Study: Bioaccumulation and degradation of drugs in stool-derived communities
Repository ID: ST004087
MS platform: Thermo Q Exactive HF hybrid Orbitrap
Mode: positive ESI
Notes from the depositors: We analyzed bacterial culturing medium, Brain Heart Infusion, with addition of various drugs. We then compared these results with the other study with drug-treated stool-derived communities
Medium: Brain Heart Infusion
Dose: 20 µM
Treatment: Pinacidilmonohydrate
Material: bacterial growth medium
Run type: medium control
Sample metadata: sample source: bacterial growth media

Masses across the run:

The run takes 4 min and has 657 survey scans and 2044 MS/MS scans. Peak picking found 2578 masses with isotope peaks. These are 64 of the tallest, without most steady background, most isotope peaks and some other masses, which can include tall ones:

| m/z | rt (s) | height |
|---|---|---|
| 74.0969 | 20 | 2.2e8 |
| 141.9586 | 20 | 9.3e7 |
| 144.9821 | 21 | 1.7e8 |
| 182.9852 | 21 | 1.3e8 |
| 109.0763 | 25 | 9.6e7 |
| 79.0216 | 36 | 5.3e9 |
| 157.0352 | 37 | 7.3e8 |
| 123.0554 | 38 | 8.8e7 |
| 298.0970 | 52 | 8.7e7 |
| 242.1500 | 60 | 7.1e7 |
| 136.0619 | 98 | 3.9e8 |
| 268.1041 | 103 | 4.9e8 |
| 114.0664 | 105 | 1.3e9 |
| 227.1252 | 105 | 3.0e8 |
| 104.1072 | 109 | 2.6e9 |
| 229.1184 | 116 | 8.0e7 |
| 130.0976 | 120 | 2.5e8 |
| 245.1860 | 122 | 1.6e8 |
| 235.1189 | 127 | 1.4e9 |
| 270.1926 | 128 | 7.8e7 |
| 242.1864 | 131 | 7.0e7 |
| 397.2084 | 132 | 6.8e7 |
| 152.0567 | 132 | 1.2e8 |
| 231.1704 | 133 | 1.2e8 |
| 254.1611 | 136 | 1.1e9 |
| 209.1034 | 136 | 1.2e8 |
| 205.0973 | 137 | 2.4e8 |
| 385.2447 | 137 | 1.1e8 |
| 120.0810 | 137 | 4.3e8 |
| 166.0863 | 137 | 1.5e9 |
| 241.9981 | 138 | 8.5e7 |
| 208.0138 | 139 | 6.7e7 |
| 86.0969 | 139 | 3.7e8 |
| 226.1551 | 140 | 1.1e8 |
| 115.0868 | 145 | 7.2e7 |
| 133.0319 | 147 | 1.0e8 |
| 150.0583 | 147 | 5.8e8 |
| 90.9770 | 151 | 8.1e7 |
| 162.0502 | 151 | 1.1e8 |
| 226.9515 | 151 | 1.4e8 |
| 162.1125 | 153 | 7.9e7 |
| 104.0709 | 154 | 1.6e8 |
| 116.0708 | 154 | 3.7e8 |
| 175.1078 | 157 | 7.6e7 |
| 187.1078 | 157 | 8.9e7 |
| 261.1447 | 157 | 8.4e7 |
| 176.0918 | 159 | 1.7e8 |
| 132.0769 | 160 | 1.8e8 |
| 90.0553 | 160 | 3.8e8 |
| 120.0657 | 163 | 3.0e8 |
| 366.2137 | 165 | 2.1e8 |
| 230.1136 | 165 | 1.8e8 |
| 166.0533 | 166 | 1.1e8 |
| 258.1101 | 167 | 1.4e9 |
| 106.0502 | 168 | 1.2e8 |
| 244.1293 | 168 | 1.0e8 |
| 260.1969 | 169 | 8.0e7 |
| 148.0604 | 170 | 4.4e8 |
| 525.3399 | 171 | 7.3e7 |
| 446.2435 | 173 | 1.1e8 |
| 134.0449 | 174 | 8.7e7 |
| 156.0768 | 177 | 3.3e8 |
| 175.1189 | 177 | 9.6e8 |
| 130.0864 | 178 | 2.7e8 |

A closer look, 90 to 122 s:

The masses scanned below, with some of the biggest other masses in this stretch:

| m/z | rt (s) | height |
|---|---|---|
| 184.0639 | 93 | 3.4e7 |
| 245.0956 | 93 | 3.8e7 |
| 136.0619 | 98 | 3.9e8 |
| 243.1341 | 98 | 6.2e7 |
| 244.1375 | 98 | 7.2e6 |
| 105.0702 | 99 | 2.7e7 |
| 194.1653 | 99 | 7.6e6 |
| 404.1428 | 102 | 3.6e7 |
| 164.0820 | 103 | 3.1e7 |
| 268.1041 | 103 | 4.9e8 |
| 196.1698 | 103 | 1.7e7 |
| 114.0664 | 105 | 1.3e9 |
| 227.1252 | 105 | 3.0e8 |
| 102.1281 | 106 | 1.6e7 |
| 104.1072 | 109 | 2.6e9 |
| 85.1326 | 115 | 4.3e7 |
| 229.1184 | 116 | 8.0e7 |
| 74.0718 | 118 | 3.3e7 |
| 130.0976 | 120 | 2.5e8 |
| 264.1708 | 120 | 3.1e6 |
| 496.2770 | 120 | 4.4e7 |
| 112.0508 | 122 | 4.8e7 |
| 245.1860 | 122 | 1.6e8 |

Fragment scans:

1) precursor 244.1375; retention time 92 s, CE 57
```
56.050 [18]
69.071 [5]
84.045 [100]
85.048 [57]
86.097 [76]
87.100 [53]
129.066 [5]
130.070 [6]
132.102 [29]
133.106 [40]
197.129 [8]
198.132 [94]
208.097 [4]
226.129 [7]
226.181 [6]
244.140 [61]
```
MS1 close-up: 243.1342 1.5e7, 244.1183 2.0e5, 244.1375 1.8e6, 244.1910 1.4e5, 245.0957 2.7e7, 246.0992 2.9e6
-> The ion is C11H19N2O4+. The selected precursor is its M+1 isotope peak.

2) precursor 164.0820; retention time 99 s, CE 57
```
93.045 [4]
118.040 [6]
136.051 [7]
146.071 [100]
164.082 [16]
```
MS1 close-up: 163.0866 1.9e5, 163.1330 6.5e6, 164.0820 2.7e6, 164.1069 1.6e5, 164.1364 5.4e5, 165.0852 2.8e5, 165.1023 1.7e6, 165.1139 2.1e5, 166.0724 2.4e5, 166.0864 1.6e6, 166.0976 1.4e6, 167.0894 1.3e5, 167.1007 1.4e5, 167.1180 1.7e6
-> C8H10N3O+; most likely C8H9N3O as [M+H]+. No structure assigned. Estimated probability 0.99.
Peak assignments:
- 164.082 = precursor
- 146.071 = C8H8N3+ (loss of H2O)
- 136.051 = C6H6N3O+ (loss of C2H4)
- 118.040 = C6H4N3+ (loss of C2H6O)
- 93.045 = C5H5N2+ (loss of C3H5NO)

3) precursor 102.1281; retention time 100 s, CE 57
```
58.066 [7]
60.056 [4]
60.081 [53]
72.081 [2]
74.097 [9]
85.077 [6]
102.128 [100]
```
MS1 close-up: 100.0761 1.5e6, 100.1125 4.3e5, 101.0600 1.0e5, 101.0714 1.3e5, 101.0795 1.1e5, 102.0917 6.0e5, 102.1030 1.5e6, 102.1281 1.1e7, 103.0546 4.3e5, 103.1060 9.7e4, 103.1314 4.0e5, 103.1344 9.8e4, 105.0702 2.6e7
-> The ion is C6H16N+. Estimated probability 1.00. Likely class: Organonitrogen compounds.
Peak assignments:
- 102.128 = precursor
- 74.097 = C4H12N+ (loss of C2H4)
- 72.081 = C4H10N+ (loss of C2H6)
- 60.081 = C3H10N+ (loss of C3H6)
- 58.066 = C3H8N+ (loss of C3H8)

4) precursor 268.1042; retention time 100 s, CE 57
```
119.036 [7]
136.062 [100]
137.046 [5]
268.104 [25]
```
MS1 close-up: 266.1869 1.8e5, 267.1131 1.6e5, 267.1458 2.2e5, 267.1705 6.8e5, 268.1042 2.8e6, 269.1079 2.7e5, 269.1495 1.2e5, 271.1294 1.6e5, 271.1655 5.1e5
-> Neutral formula C10H13N5O4 ([M+H]+); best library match Adenosine, SMILES n1cnc(N)c2ncn(C3OC(CO)C(O)C3O)c12. A positional isomer or stereoisomer could give the same spectrum.
Peak assignments:
- 268.104 = precursor
- 137.046 = C5H5N4O+ (loss of C5H9NO3)
- 136.062 = C5H6N5+ protonated adenine
- 119.036 = C5H3N4+ (loss of C5H11NO4)

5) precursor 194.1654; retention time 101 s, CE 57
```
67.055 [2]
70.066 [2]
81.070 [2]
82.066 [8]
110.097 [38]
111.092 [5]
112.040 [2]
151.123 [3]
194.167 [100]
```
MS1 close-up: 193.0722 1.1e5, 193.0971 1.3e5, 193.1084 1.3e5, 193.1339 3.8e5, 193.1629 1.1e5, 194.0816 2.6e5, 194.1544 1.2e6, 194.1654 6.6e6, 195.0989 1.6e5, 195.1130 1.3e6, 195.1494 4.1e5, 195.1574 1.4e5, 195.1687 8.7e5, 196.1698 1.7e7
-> C11H20N3+; most likely C11H19N3 as [M+H]+. No structure assigned. Estimated probability 0.93.
Ranked candidates for C11H19N3 [M+H]+:
- C1CN=C(NC2CN3CCC2CC3)C1 (0.12)
- C1CNC(CC2CN3CCC2CC3)=N1 (0.05)
- none of these (0.83)
Peak assignments:
- 194.167 = precursor
- 151.123 = C9H15N2+ (loss of C2H5N)
- 111.092 = C6H11N2+ (loss of C5H9N)
- 110.097 = C7H12N+ (loss of C4H8N2)
- 82.066 = C5H8N+ (loss of C6H12N2)
- 81.070 = C6H9+ (loss of C5H11N3)
- 70.066 = C4H8N+ (loss of C7H12N2)
- 67.055 = C5H7+ (loss of C6H13N3)

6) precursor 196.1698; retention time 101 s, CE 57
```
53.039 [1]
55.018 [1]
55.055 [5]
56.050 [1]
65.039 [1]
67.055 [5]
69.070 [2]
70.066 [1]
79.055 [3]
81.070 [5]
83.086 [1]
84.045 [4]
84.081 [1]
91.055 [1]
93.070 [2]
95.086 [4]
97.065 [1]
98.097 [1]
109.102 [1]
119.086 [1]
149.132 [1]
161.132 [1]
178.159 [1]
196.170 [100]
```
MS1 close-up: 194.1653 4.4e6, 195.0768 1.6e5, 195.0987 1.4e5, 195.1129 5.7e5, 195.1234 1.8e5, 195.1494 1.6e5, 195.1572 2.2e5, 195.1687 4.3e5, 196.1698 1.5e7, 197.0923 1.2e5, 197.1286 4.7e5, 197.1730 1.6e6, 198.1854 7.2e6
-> C12H22NO+; most likely C12H21NO as [M+H]+. No structure assigned. Estimated probability 0.74.
Ranked candidates for C12H21NO [M+H]+:
- 5-[(E)-oct-1-enyl]pyrrolidin-2-one, CCCCCCC=CC1CCC(=O)N1 (0.16)
- none of these (0.84)
Peak assignments:
- 196.170 = precursor
- 178.159 = C12H20N+ (loss of H2O)
- 161.132 = C12H17+ (loss of H2O + NH3)
- 149.132 = C11H17+ (loss of CH5NO)
- 119.086 = C9H11+
- 109.102 = C8H13+ (loss of C4H9NO)
- 98.097 = C6H12N+ (loss of C6H10O)
- 97.065 = C6H9O+ (loss of C6H13N)
- 95.086 = C7H11+ (loss of C5H11NO)
- 93.070 = C7H9+ (loss of C5H13NO)
- 91.055 = C7H7+
- 84.081 = C5H10N+ (loss of C7H12O)
- 84.045 = C4H6NO+ (loss of C8H16)
- 83.086 = C6H11+ (loss of C6H11NO)
- 81.070 = C6H9+ (loss of C6H13NO)
- 79.055 = C6H7+ (loss of C6H15NO)
- 70.066 = C4H8N+ (loss of C8H14O)
- 69.070 = C5H9+ (loss of C7H13NO)
- 67.055 = C5H7+ (loss of C7H15NO)
- 65.039 = C5H5+ (loss of C7H17NO)
- 56.050 = C3H6N+ (loss of C9H16O)
- 55.055 = C4H7+ (loss of C8H15NO)
- 55.018 = C3H3O+ (loss of C9H19N)
- 53.039 = C4H5+ (loss of C8H17NO)

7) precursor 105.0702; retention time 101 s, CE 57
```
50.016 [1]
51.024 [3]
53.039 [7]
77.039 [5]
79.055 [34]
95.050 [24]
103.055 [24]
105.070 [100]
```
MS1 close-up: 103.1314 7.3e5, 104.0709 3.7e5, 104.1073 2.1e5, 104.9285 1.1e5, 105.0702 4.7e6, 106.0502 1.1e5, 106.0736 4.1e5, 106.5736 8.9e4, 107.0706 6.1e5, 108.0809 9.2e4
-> The ion is C8H9+. Estimated probability 1.00.
Peak assignments:
- 105.070 = precursor
- 79.055 = C6H7+ (loss of C2H2)
- 77.039 = C6H5+ (loss of C2H4)
- 53.039 = C4H5+ (loss of C4H4)
- 51.024 = C4H3+ (loss of C4H6)

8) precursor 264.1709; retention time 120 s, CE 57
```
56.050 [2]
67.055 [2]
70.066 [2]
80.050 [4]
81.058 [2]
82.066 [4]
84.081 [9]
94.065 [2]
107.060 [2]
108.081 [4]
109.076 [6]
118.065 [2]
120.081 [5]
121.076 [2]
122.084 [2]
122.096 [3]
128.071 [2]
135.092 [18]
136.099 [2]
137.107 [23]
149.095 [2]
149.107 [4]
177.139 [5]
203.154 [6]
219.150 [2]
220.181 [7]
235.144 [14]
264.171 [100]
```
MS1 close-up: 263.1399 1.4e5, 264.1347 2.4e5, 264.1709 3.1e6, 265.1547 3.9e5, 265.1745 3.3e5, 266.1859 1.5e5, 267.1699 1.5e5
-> C14H22N3O2+; most likely C14H21N3O2 as [M+H]+. No structure assigned. Estimated probability 0.77.
Peak assignments:
- 264.171 = precursor
- 235.144 = C13H19N2O2+ (loss of CH3N)
- 220.181 = C13H22N3+ (loss of CO2)
- 219.150 = C13H19N2O+ (loss of CH3NO)
- 203.154 = C13H19N2+ (loss of CH3NO2)
- 177.139 = C11H17N2+ (loss of C3H5NO2)
- 149.107 = C9H13N2+ (loss of C5H9NO2)
- 137.107 = C8H13N2+ (loss of C6H9NO2)
- 135.092 = C8H11N2+ (loss of C6H11NO2)
- 128.071 = C6H10NO2+ (loss of C8H12N2)
- 122.096 = C8H12N+ (loss of C6H10N2O2)
- 122.084 = C7H10N2+•
- 121.076 = C7H9N2+ (loss of C7H13NO2)
- 120.081 = C8H10N+ (loss of C6H12N2O2)
- 118.065 = C8H8N+ (loss of C6H14N2O2)
- 109.076 = C6H9N2+ (loss of C8H13NO2)
- 108.081 = C7H10N+ (loss of C7H12N2O2)
- 107.060 = C6H7N2+ (loss of C8H15NO2)
- 94.065 = C6H8N+ (loss of C8H14N2O2)
- 84.081 = C5H10N+ (loss of C9H12N2O2)
- 82.066 = C5H8N+ (loss of C9H14N2O2)
- 80.050 = C5H6N+ (loss of C9H16N2O2)
- 70.066 = C4H8N+ (loss of C10H14N2O2)
- 67.055 = C5H7+ (loss of C9H15N3O2)
- 56.050 = C3H6N+

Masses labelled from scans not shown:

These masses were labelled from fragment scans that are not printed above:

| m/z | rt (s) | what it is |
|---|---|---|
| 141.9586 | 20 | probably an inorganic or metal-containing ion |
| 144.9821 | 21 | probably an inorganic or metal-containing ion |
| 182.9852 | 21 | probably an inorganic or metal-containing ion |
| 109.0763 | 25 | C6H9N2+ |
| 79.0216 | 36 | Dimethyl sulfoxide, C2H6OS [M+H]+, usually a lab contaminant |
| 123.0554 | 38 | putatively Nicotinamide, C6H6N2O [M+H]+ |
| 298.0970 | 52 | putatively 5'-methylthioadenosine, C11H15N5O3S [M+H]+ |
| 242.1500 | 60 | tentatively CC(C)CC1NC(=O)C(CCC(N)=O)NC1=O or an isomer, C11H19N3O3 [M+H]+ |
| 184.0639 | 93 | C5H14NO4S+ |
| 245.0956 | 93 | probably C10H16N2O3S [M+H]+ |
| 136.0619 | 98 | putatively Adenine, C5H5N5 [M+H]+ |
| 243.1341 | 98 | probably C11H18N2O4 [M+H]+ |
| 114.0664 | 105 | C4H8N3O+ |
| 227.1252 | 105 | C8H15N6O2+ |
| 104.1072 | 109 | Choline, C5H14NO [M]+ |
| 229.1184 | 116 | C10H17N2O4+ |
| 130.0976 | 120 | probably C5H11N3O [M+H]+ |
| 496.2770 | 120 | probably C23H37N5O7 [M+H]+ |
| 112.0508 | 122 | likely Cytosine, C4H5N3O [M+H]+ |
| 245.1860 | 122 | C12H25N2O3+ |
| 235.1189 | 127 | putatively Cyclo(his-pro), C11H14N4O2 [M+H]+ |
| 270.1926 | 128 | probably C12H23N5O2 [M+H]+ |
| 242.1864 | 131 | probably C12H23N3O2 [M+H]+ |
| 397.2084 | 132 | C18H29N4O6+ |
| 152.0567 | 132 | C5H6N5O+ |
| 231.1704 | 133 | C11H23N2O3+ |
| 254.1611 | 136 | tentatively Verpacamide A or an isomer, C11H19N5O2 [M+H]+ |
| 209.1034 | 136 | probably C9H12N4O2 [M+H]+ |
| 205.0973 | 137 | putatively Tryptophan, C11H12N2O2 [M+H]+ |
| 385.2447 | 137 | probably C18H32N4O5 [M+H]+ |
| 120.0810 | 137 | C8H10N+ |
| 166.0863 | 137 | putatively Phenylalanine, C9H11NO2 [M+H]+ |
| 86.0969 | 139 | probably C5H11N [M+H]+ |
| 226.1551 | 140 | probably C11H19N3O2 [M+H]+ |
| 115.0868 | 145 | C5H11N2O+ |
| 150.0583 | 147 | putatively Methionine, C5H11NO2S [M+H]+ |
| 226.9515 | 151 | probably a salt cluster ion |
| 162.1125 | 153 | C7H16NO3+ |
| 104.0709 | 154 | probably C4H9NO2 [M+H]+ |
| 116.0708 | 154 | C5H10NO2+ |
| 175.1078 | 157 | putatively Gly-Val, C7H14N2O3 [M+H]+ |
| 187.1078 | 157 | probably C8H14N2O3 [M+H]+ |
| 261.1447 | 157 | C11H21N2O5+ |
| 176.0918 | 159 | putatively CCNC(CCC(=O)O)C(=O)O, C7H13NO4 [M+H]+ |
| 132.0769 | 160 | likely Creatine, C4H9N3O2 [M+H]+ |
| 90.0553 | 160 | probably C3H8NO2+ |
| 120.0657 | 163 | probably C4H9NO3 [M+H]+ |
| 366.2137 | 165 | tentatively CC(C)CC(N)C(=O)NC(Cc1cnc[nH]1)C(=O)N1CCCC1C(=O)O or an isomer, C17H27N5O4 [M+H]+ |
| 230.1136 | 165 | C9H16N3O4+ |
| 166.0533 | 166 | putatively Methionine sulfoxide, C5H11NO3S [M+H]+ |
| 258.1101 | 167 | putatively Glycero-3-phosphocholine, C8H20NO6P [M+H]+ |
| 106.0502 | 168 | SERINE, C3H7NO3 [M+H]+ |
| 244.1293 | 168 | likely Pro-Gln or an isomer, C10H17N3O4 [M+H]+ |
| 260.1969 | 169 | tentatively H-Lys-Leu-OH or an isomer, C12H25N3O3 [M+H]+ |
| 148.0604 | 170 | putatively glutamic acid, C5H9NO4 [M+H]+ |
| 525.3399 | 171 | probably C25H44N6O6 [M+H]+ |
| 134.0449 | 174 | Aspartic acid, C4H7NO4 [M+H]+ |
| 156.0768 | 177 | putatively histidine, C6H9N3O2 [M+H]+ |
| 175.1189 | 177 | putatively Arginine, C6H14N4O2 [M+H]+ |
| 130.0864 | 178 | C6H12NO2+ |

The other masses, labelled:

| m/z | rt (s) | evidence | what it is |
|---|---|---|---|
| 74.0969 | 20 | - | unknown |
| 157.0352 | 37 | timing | probably [2M+H]+ of the molecule that gives 79.0216 (Dimethyl sulfoxide), usually a lab contaminant |
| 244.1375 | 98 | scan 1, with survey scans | probably an isotope peak of 243.1341 |
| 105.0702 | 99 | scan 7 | C8H9+ |
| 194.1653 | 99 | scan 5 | probably C11H19N3 [M+H]+ |
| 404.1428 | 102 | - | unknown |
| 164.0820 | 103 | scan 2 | probably C8H9N3O [M+H]+ |
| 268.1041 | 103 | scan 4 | putatively Adenosine, C10H13N5O4 [M+H]+ |
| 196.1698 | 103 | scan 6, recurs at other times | probably C12H21NO [M+H]+ (perhaps background, or a peak's tail) |
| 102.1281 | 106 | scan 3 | C6H16N+ |
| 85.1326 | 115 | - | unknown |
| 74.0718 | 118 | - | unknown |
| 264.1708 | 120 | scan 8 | probably C14H21N3O2 [M+H]+ |
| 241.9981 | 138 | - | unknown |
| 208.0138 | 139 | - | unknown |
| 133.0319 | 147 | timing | probably [M+H-NH3]+ of the molecule that gives 150.0583 (putatively Methionine) |
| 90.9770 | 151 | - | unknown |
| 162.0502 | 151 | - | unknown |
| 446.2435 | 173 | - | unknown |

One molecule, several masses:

- At 36 s, 2 masses probably come from one molecule, Dimethyl sulfoxide (C2H6OS), usually a lab contaminant: 79.0216 [M+H]+ and 157.0352 [2M+H]+.
- At 147 s, 2 masses probably come from one molecule, putatively Methionine (C5H11NO2S): 150.0583 [M+H]+ and 133.0319 [M+H-NH3]+.